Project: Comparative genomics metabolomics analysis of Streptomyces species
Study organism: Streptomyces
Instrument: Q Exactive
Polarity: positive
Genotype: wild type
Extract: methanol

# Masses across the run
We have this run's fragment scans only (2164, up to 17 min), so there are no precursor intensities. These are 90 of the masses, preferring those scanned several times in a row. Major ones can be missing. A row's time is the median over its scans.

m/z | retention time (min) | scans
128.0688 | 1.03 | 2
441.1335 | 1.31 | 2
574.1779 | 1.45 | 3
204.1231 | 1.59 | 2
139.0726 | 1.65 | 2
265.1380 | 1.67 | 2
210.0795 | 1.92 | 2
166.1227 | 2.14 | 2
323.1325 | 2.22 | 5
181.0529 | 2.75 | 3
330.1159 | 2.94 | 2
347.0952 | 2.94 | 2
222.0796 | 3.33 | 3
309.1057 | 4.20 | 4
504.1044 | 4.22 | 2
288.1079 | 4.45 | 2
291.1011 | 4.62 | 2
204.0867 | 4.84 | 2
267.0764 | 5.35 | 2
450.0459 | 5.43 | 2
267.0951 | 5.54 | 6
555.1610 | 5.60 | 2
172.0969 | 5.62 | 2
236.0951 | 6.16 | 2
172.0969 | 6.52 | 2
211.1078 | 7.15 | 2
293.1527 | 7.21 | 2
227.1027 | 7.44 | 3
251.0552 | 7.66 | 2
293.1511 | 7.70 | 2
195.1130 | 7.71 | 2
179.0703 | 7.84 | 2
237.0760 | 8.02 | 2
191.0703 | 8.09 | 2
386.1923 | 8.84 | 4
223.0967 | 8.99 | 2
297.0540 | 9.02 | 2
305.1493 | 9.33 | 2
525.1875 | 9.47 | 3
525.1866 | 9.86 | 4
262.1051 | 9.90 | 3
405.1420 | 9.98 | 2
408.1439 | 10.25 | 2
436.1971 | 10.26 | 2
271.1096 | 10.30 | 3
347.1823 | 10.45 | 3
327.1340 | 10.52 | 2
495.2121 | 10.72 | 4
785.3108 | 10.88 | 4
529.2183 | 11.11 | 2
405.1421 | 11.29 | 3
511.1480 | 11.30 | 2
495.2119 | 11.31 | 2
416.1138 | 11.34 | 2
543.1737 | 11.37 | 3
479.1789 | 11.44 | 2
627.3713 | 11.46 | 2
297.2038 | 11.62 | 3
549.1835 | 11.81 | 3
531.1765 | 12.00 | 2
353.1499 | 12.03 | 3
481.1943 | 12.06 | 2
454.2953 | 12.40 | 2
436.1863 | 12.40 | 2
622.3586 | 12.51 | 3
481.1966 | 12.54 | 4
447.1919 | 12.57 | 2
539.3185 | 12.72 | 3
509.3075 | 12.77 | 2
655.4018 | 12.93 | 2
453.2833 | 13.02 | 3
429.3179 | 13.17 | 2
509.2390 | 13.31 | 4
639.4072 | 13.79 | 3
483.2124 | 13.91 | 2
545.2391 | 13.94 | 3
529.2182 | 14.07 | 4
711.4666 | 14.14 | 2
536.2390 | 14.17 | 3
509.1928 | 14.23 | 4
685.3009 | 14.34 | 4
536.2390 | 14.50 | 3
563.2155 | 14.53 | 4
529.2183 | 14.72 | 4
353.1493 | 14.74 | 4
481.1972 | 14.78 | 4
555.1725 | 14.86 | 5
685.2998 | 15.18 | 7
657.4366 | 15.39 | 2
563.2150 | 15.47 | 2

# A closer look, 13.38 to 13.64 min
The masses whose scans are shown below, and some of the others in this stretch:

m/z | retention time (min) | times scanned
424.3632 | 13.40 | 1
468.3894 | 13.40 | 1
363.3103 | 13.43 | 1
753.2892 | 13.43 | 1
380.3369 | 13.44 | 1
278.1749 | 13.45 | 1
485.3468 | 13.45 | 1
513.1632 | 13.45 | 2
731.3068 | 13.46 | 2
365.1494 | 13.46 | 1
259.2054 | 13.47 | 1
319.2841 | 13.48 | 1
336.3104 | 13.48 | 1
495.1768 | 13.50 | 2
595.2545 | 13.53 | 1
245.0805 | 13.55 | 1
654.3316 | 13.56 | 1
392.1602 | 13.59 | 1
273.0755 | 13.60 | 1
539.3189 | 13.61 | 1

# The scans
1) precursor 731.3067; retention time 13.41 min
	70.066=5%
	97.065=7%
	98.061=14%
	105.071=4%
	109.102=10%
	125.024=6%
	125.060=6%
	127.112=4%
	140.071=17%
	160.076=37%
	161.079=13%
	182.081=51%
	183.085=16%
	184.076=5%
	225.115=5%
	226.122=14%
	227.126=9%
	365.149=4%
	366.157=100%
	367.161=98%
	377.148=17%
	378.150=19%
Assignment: C40H44N4NaO8+; most likely C20H22N2O4 as [2M+Na]+. No structure assigned. Another ion of the same compound would help confirm this.
Annotated peaks: m/z 378.150 C26H20NO2+ | m/z 377.148 C20H22N2NaO4+ | m/z 365.149 C19H22N2NaO4+ | m/z 227.126 C10H20NaO4+ | m/z 226.122 C13H14N4+• | m/z 225.115 C13H13N4+ | m/z 184.076 C12H10NO+ | m/z 182.081 C9H12NO3+ | m/z 160.076 C10H10NO+ | m/z 140.071 C7H10NO2+ | m/z 127.112 C8H15O+ | m/z 125.060 C7H9O2+ | m/z 125.024 C6H5O3+ | m/z 109.102 C8H13+ | m/z 105.071 C8H9+ | m/z 98.061 C5H8NO+ | m/z 97.065 C6H9O+ | m/z 70.066 C4H8N+

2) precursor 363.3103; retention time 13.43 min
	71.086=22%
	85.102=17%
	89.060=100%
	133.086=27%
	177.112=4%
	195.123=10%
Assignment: Composition C20H43O5+; not identified further. Class: Organooxygen compounds.
Annotated peaks: m/z 195.123 C8H19O5+ (C12H24 lost) | m/z 85.102 C6H13+ | m/z 71.086 C5H11+

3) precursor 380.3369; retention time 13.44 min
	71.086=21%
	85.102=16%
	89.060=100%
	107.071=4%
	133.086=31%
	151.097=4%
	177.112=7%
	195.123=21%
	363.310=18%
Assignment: Likely 3,6,9,12-Tetraoxatetracosan-1-ol, CCCCCCCCCCCCOCCOCCOCCOCCO or a close isomer (C20H42O5, [M+NH4]+).
Annotated peaks: m/z 363.310 C20H43O5+ (NH3 lost) | m/z 195.123 C8H19O5+ (C12H27N lost) | m/z 151.097 C6H15O4+ | m/z 107.071 C4H11O3+ | m/z 85.102 C6H13+ | m/z 71.086 C5H11+

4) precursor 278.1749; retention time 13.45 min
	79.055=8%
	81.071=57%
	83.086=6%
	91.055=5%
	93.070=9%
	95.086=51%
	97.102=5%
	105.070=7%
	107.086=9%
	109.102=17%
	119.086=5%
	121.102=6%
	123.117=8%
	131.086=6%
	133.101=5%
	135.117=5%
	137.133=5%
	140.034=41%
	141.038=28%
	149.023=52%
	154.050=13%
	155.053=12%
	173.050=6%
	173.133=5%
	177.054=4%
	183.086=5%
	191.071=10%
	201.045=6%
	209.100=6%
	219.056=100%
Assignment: C16H24NO3+; most likely C16H23NO3 as [M+H]+. No structure assigned. A better scan would help confirm this.
Structure candidates for C16H23NO3 [M+H]+, most likely first: Cordypyridone B, C=CC1(C)CC(C)CC(C)C1c1c(O)ccn(O)c1=O (0.29) | CC1CC(C)C2c3c(ccn(O)c3=O)OC(C)C2(C)C1 (0.14) | C=CCC1CC(C)CC(C)C1c1c(O)ccn(O)c1=O (0.11) | Hypocrellutin A, CC1CC(C)C2c3c(ccn(O)c3=O)OC(C)(C1)C2C (0.09) | other (0.37)
Annotated peaks: m/z 191.071 C11H11O3+ (C5H13N lost) | m/z 173.133 C13H17+ (C3H7NO3 lost) | m/z 154.050 C7H8NO3+ (C9H16 lost) | m/z 149.023 C8H5O3+ (C8H19N lost) | m/z 140.034 C6H6NO3+ (C10H18 lost) | m/z 137.133 C10H17+ (C6H7NO3 lost) | m/z 135.117 C10H15+ (C6H9NO3 lost) | m/z 133.101 C10H13+ (C6H11NO3 lost) | m/z 131.086 C10H11+ (C6H13NO3 lost) | m/z 123.117 C9H15+ (C7H9NO3 lost) | m/z 121.102 C9H13+ (C7H11NO3 lost) | m/z 119.086 C9H11+ (C7H13NO3 lost) | m/z 109.102 C8H13+ (C8H11NO3 lost) | m/z 107.086 C8H11+ (C8H13NO3 lost) | m/z 105.070 C8H9+ (C8H15NO3 lost) | m/z 97.102 C7H13+ (C9H11NO3 lost) | m/z 95.086 C7H11+ (C9H13NO3 lost) | m/z 93.070 C7H9+ (C9H15NO3 lost) | m/z 91.055 C7H7+ (C9H17NO3 lost) | m/z 83.086 C6H11+ (C10H13NO3 lost) | m/z 81.071 C6H9+ (C10H15NO3 lost) | m/z 79.055 C6H7+ (C10H17NO3 lost)

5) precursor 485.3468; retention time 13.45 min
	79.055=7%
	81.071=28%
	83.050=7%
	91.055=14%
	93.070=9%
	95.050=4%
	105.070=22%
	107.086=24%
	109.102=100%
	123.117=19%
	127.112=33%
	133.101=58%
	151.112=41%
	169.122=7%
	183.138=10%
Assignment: Best ion formula, uncertain: C27H49O7+.
Annotated peaks: m/z 183.138 C11H19O2+ | m/z 169.122 C10H17O2+ | m/z 151.112 C10H15O+ | m/z 133.101 C10H13+ | m/z 127.112 C8H15O+ | m/z 123.117 C9H15+ | m/z 109.102 C8H13+ | m/z 107.086 C8H11+ | m/z 105.070 C8H9+ | m/z 95.050 C6H7O+ | m/z 93.070 C7H9+ | m/z 91.055 C7H7+ | m/z 83.050 C5H7O+ | m/z 81.071 C6H9+ | m/z 79.055 C6H7+

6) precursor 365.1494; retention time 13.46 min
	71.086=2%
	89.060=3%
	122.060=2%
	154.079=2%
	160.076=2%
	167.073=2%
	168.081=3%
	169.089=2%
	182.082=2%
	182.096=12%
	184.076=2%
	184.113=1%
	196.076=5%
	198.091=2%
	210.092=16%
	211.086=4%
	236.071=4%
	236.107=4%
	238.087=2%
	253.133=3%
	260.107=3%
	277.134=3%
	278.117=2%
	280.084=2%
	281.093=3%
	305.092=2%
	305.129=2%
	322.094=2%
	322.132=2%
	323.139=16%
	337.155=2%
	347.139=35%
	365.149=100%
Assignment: C21H21N2O4+; most likely C21H20N2O4 as [M+H]+. No structure assigned.
Annotated peaks: m/z 365.149 C21H21N2O4+ (precursor) | m/z 347.139 C21H19N2O3+ (H2O lost) | m/z 337.155 C20H21N2O3+ (CO lost) | m/z 305.129 C19H17N2O2+ (C2H4O2 lost) | m/z 305.092 C18H13N2O3+ (C3H8O lost) | m/z 281.093 C16H13N2O3+ (C5H8O lost) | m/z 277.134 C18H17N2O+ (C3H4O3 lost) | m/z 260.107 C18H14NO+ (C3H7NO3 lost) | m/z 253.133 C16H17N2O+ (C5H4O3 lost) | m/z 238.087 C15H12NO2+ (C6H9NO2 lost) | m/z 236.107 C16H14NO+ (C5H7NO3 lost) | m/z 236.071 C15H10NO2+ (C6H11NO2 lost) | m/z 210.092 C14H12NO+ (C7H9NO3 lost) | m/z 198.091 C13H12NO+ (C8H9NO3 lost) | m/z 196.076 C13H10NO+ (C8H11NO3 lost) | m/z 184.113 C13H14N+ (C8H7NO4 lost) | m/z 184.076 C12H10NO+ (C9H11NO3 lost) | m/z 182.096 C13H12N+ (C8H9NO4 lost) | m/z 182.082 C9H12NO3+ (C12H9NO lost) | m/z 168.081 C12H10N+ (C9H11NO4 lost) | m/z 160.076 C10H10NO+ | m/z 122.060 C7H8NO+ | m/z 71.086 C5H11+

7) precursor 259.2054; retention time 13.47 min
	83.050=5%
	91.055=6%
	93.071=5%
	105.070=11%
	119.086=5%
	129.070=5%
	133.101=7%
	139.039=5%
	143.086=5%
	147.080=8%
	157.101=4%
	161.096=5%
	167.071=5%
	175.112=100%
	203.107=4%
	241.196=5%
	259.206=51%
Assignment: Composition C18H27O+; not identified further.
Annotated peaks: m/z 259.206 C18H27O+ (precursor) | m/z 241.196 C18H25+ (H2O lost) | m/z 175.112 C12H15O+ (C6H12 lost) | m/z 161.096 C11H13O+ (C7H14 lost) | m/z 157.101 C12H13+ (C6H14O lost) | m/z 147.080 C10H11O+ (C8H16 lost) | m/z 143.086 C11H11+ (C7H16O lost) | m/z 133.101 C10H13+ (C8H14O lost) | m/z 129.070 C10H9+ (C8H18O lost) | m/z 119.086 C9H11+ (C9H16O lost) | m/z 105.070 C8H9+ (C10H18O lost) | m/z 93.071 C7H9+ (C11H18O lost) | m/z 91.055 C7H7+ (C11H20O lost) | m/z 83.050 C5H7O+ (C13H20 lost)

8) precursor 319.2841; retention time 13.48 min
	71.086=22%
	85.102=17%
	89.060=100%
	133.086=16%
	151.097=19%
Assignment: C18H38O4, seen as [M+H]+. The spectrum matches Triethylene Glycol Monododecyl Ether, C(CC)CCCCCCCCCOCCOCCOCCO (MSI level 2). Chain isomers are possible.
Annotated peaks: m/z 151.097 C6H15O4+ (C12H24 lost) | m/z 85.102 C6H13+ | m/z 71.086 C5H11+

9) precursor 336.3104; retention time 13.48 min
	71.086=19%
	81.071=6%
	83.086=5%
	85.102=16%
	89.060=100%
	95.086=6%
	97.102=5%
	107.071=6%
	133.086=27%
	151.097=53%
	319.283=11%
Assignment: Elutes with scan 8, and the two masses fit one molecule, C18H38O4, as [M+H]+ there and [M+NH4]+ here. Likely Triethylene Glycol Monododecyl Ether, CCCCCCCCCCCCOCCOCCOCCO or a close isomer (C18H38O4, [M+NH4]+). Class: Organooxygen compounds.
Annotated peaks: m/z 151.097 C6H15O4+ (C12H27N lost) | m/z 107.071 C4H11O3+ | m/z 97.102 C7H13+ | m/z 95.086 C7H11+ | m/z 85.102 C6H13+ | m/z 83.086 C6H11+ | m/z 81.071 C6H9+ | m/z 71.086 C5H11+

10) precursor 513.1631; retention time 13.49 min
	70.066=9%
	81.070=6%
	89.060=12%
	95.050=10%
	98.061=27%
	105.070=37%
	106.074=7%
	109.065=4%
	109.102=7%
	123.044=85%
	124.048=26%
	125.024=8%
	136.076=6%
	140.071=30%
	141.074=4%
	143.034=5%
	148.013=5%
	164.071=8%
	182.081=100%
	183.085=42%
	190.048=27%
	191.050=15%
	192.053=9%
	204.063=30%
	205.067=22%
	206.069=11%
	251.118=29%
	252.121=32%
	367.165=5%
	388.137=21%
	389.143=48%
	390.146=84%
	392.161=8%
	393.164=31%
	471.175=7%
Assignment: By mass alone: 140.071 C7H10NO2+, 136.076 C8H10NO+, 125.024 C6H5O3+, 123.044 C7H7O2+, 109.102 C8H13+, 105.070 C8H9+, 98.061 C5H8NO+, 89.060 C4H9O2+, 81.070 C6H9+.

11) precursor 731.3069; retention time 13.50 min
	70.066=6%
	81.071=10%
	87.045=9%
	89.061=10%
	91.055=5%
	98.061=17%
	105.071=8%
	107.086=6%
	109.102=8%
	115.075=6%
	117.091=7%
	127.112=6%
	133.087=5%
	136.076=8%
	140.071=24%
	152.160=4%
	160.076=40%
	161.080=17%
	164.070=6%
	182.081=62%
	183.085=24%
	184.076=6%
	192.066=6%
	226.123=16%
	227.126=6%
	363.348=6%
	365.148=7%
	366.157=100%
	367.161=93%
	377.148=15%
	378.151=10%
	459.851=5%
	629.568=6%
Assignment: Possibly a dimer of the ion at 366.157. By mass alone: 160.076 C10H10NO+, 140.071 C7H10NO2+, 136.076 C8H10NO+, 133.087 C6H13O3+, 127.112 C8H15O+, 117.091 C6H13O2+, 115.075 C6H11O2+, 109.102 C8H13+, 107.086 C8H11+, 105.071 C8H9+.

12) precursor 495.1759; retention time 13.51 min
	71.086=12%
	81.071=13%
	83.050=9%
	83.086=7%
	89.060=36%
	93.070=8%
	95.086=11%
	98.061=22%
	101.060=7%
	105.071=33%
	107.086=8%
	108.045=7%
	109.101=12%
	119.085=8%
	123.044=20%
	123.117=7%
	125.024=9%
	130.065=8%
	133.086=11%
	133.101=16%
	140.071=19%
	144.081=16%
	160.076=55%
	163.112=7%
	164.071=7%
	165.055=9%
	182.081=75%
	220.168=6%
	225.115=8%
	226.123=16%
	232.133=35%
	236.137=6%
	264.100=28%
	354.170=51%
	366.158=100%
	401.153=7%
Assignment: By mass alone: 163.112 C11H15O+, 160.076 C10H10NO+, 144.081 C10H10N+, 140.071 C7H10NO2+, 133.101 C10H13+, 133.086 C6H13O3+, 130.065 C9H8N+, 125.024 C6H5O3+, 123.117 C9H15+, 123.044 C7H7O2+, 119.085 C9H11+, 109.101 C8H13+, 108.045 C6H6NO+, 107.086 C8H11+, 105.071 C8H9+, 101.060 C5H9O2+, 98.061 C5H8NO+, 95.086 C7H11+, 93.070 C7H9+, 89.060 C4H9O2+, 83.086 C6H11+, 83.050 C5H7O+, 71.086 C5H11+.

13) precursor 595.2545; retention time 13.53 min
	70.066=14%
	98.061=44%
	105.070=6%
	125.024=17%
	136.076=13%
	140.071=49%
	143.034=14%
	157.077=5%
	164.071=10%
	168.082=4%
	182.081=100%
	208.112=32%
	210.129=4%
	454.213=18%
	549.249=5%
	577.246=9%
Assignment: By mass alone: 143.034 C6H7O4+, 140.071 C7H10NO2+, 136.076 C8H10NO+, 125.024 C6H5O3+, 105.070 C8H9+, 98.061 C5H8NO+. Ranked ion formulas (unconfirmed): C34H35N4O6+, score 0.25.

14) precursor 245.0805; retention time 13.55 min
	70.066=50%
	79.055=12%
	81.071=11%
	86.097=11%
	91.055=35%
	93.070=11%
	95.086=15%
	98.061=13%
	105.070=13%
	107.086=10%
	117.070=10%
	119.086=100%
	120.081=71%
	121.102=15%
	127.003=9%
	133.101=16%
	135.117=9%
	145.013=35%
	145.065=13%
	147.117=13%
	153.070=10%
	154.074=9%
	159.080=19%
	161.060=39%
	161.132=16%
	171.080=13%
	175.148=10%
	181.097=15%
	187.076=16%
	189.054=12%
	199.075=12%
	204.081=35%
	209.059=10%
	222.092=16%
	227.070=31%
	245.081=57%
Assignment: Precursor loses H2O to 227.070, CH2O2 to 199.075, C2H2O3 to 171.080, C3H2O3 to 159.080. By mass alone: 145.065 C10H9O+, 127.003 C5H3O4+, 121.102 C9H13+, 119.086 C9H11+, 117.070 C9H9+, 107.086 C8H11+, 105.070 C8H9+, 98.061 C5H8NO+, 95.086 C7H11+, 93.070 C7H9+, 91.055 C7H7+, 86.097 C5H12N+, 79.055 C6H7+.

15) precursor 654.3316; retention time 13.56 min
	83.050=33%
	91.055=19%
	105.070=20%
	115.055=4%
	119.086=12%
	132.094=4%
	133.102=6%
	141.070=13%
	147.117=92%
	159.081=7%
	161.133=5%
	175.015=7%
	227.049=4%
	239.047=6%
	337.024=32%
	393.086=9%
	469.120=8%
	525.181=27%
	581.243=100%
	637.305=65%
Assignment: Best ion formula, uncertain: C33H54NO8P2+.
Structure candidates for C33H50O8P2 [M+NH4]+, most likely first: CC(C)(C)c1ccc(OP2(=O)OCC3(CO2)COP(=O)(Oc2ccc(C(C)(C)C)cc2C(C)(C)C)OC3)c(C(C)(C)C)c1 (0.51) | other (0.49)
Annotated peaks: m/z 637.305 C33H51O8P2+ (NH3 lost) | m/z 581.243 C29H43O8P2+ (C4H11N lost) | m/z 525.181 C25H35O8P2+ (C8H19N lost) | m/z 469.120 C21H27O8P2+ (C12H27N lost) | m/z 337.024 C11H15O8P2+ | m/z 239.047 C11H12O4P+ | m/z 175.015 C6H8O4P+ | m/z 161.133 C12H17+ | m/z 159.081 C11H11O+ | m/z 147.117 C11H15+ | m/z 141.070 C11H9+ | m/z 133.102 C10H13+ | m/z 119.086 C9H11+ | m/z 115.055 C9H7+ | m/z 105.070 C8H9+ | m/z 91.055 C7H7+ | m/z 83.050 C5H7O+

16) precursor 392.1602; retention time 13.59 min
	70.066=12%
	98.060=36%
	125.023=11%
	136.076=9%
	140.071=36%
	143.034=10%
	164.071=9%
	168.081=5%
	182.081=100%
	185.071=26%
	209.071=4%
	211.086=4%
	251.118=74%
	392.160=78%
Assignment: Best ion formula, uncertain: C22H22N3O4+.
Annotated peaks: m/z 392.160 C22H22N3O4+ (precursor) | m/z 251.118 C16H15N2O+ (C6H7NO3 lost) | m/z 211.086 C13H11N2O+ (C9H11NO3 lost) | m/z 209.071 C13H9N2O+ (C9H13NO3 lost) | m/z 185.071 C11H9N2O+ | m/z 182.081 C9H12NO3+ | m/z 168.081 C12H10N+ | m/z 164.071 C9H10NO2+ | m/z 143.034 C6H7O4+ | m/z 140.071 C7H10NO2+ | m/z 136.076 C8H10NO+ | m/z 125.023 C6H5O3+ | m/z 98.060 C5H8NO+ | m/z 70.066 C4H8N+

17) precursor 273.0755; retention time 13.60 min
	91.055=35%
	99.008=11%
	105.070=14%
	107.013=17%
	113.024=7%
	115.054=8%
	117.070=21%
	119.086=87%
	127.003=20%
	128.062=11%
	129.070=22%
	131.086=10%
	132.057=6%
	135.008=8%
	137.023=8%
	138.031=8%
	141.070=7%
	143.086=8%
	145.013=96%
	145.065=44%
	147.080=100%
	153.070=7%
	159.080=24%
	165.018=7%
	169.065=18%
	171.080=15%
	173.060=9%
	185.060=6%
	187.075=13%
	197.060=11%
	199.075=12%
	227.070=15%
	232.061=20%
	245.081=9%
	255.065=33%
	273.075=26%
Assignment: C15H13O5+; most likely C15H12O5 as [M+H]+. No structure assigned.
Annotated peaks: m/z 273.075 C15H13O5+ (precursor) | m/z 255.065 C15H11O4+ (H2O lost) | m/z 245.081 C14H13O4+ (CO lost) | m/z 199.075 C13H11O2+ (C2H2O3 lost) | m/z 197.060 C13H9O2+ (C2H4O3 lost) | m/z 187.075 C12H11O2+ (C3H2O3 lost) | m/z 185.060 C12H9O2+ (C3H4O3 lost) | m/z 173.060 C11H9O2+ (C4H4O3 lost) | m/z 171.080 C12H11O+ (C3H2O4 lost) | m/z 169.065 C12H9O+ (C3H4O4 lost) | m/z 165.018 C8H5O4+ (C7H8O lost) | m/z 159.080 C11H11O+ (C4H2O4 lost) | m/z 153.070 C12H9+ (C3H4O5 lost) | m/z 145.065 C10H9O+ (C5H4O4 lost) | m/z 145.013 C5H5O5+ (C10H8 lost) | m/z 143.086 C11H11+ (C4H2O5 lost) | m/z 141.070 C11H9+ (C4H4O5 lost) | m/z 137.023 C7H5O3+ (C8H8O2 lost) | m/z 129.070 C10H9+ (C5H4O5 lost) | m/z 128.062 C10H8+• | m/z 127.003 C5H3O4+ (C10H10O lost) | m/z 117.070 C9H9+ (C6H4O5 lost) | m/z 115.054 C9H7+ (C6H6O5 lost) | m/z 113.024 C5H5O3+ (C10H8O2 lost) | m/z 105.070 C8H9+ (C7H4O5 lost) | m/z 99.008 C4H3O3+ (C11H10O2 lost) | m/z 91.055 C7H7+ (C8H6O5 lost)

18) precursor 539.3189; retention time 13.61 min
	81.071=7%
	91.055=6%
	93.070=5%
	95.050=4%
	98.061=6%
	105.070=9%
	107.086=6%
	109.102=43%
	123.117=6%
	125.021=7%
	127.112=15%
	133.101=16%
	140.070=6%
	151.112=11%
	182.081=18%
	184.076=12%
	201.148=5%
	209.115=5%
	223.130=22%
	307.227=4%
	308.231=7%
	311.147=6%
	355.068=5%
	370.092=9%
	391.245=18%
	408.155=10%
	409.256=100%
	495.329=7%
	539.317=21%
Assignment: By mass alone: 151.112 C10H15O+, 133.101 C10H13+, 127.112 C8H15O+, 123.117 C9H15+, 109.102 C8H13+, 107.086 C8H11+, 105.070 C8H9+, 98.061 C5H8NO+.

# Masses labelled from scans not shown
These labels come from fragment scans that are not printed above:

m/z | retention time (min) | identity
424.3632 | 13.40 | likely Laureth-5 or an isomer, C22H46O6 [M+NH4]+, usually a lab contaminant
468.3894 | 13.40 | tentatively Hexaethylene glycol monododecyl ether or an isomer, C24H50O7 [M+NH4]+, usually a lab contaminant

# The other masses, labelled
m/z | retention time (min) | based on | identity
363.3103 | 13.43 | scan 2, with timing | probably [M+H]+ of the molecule that gives 380.3369 (likely 3,6,9,12-Tetraoxatetracosan-1-ol or an isomer), usually a lab contaminant
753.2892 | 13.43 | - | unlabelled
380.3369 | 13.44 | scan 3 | likely 3,6,9,12-Tetraoxatetracosan-1-ol or an isomer, C20H42O5 [M+NH4]+, usually a lab contaminant
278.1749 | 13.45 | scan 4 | probably C16H23NO3 [M+H]+
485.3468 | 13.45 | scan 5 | tentatively C27H49O7+, in a PEG-type series, so probably a contaminant
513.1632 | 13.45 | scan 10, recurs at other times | unlabelled (perhaps background, or a peak's tail)
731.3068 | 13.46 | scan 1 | probably C20H22N2O4 [2M+Na]+
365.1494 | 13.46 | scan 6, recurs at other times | probably C21H20N2O4 [M+H]+ (perhaps background, or a peak's tail)
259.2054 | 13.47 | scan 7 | C18H27O+
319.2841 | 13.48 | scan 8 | putatively Triethylene Glycol Monododecyl Ether or an isomer, C18H38O4 [M+H]+, usually a lab contaminant
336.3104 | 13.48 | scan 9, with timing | probably [M+NH4]+ of the molecule that gives 319.2841 (putatively Triethylene Glycol Monododecyl Ether or an isomer), usually a lab contaminant
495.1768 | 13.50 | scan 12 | unlabelled
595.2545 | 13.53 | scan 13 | unlabelled
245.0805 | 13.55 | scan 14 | unlabelled
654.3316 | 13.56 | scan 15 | tentatively C33H54NO8P2+
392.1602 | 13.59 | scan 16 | tentatively C22H22N3O4+
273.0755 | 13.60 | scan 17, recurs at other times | probably C15H12O5 [M+H]+ (perhaps background, or a peak's tail)
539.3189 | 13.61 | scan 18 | unlabelled

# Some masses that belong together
- At 13.44 min, 2 masses probably come from one molecule, likely 3,6,9,12-Tetraoxatetracosan-1-ol or an isomer (C20H42O5), usually a lab contaminant: 380.3369 [M+NH4]+ and 363.3103 [M+H]+.
- At 13.48 min, 2 masses probably come from one molecule, putatively Triethylene Glycol Monododecyl Ether or an isomer (C18H38O4), usually a lab contaminant: 319.2841 [M+H]+ and 336.3104 [M+NH4]+.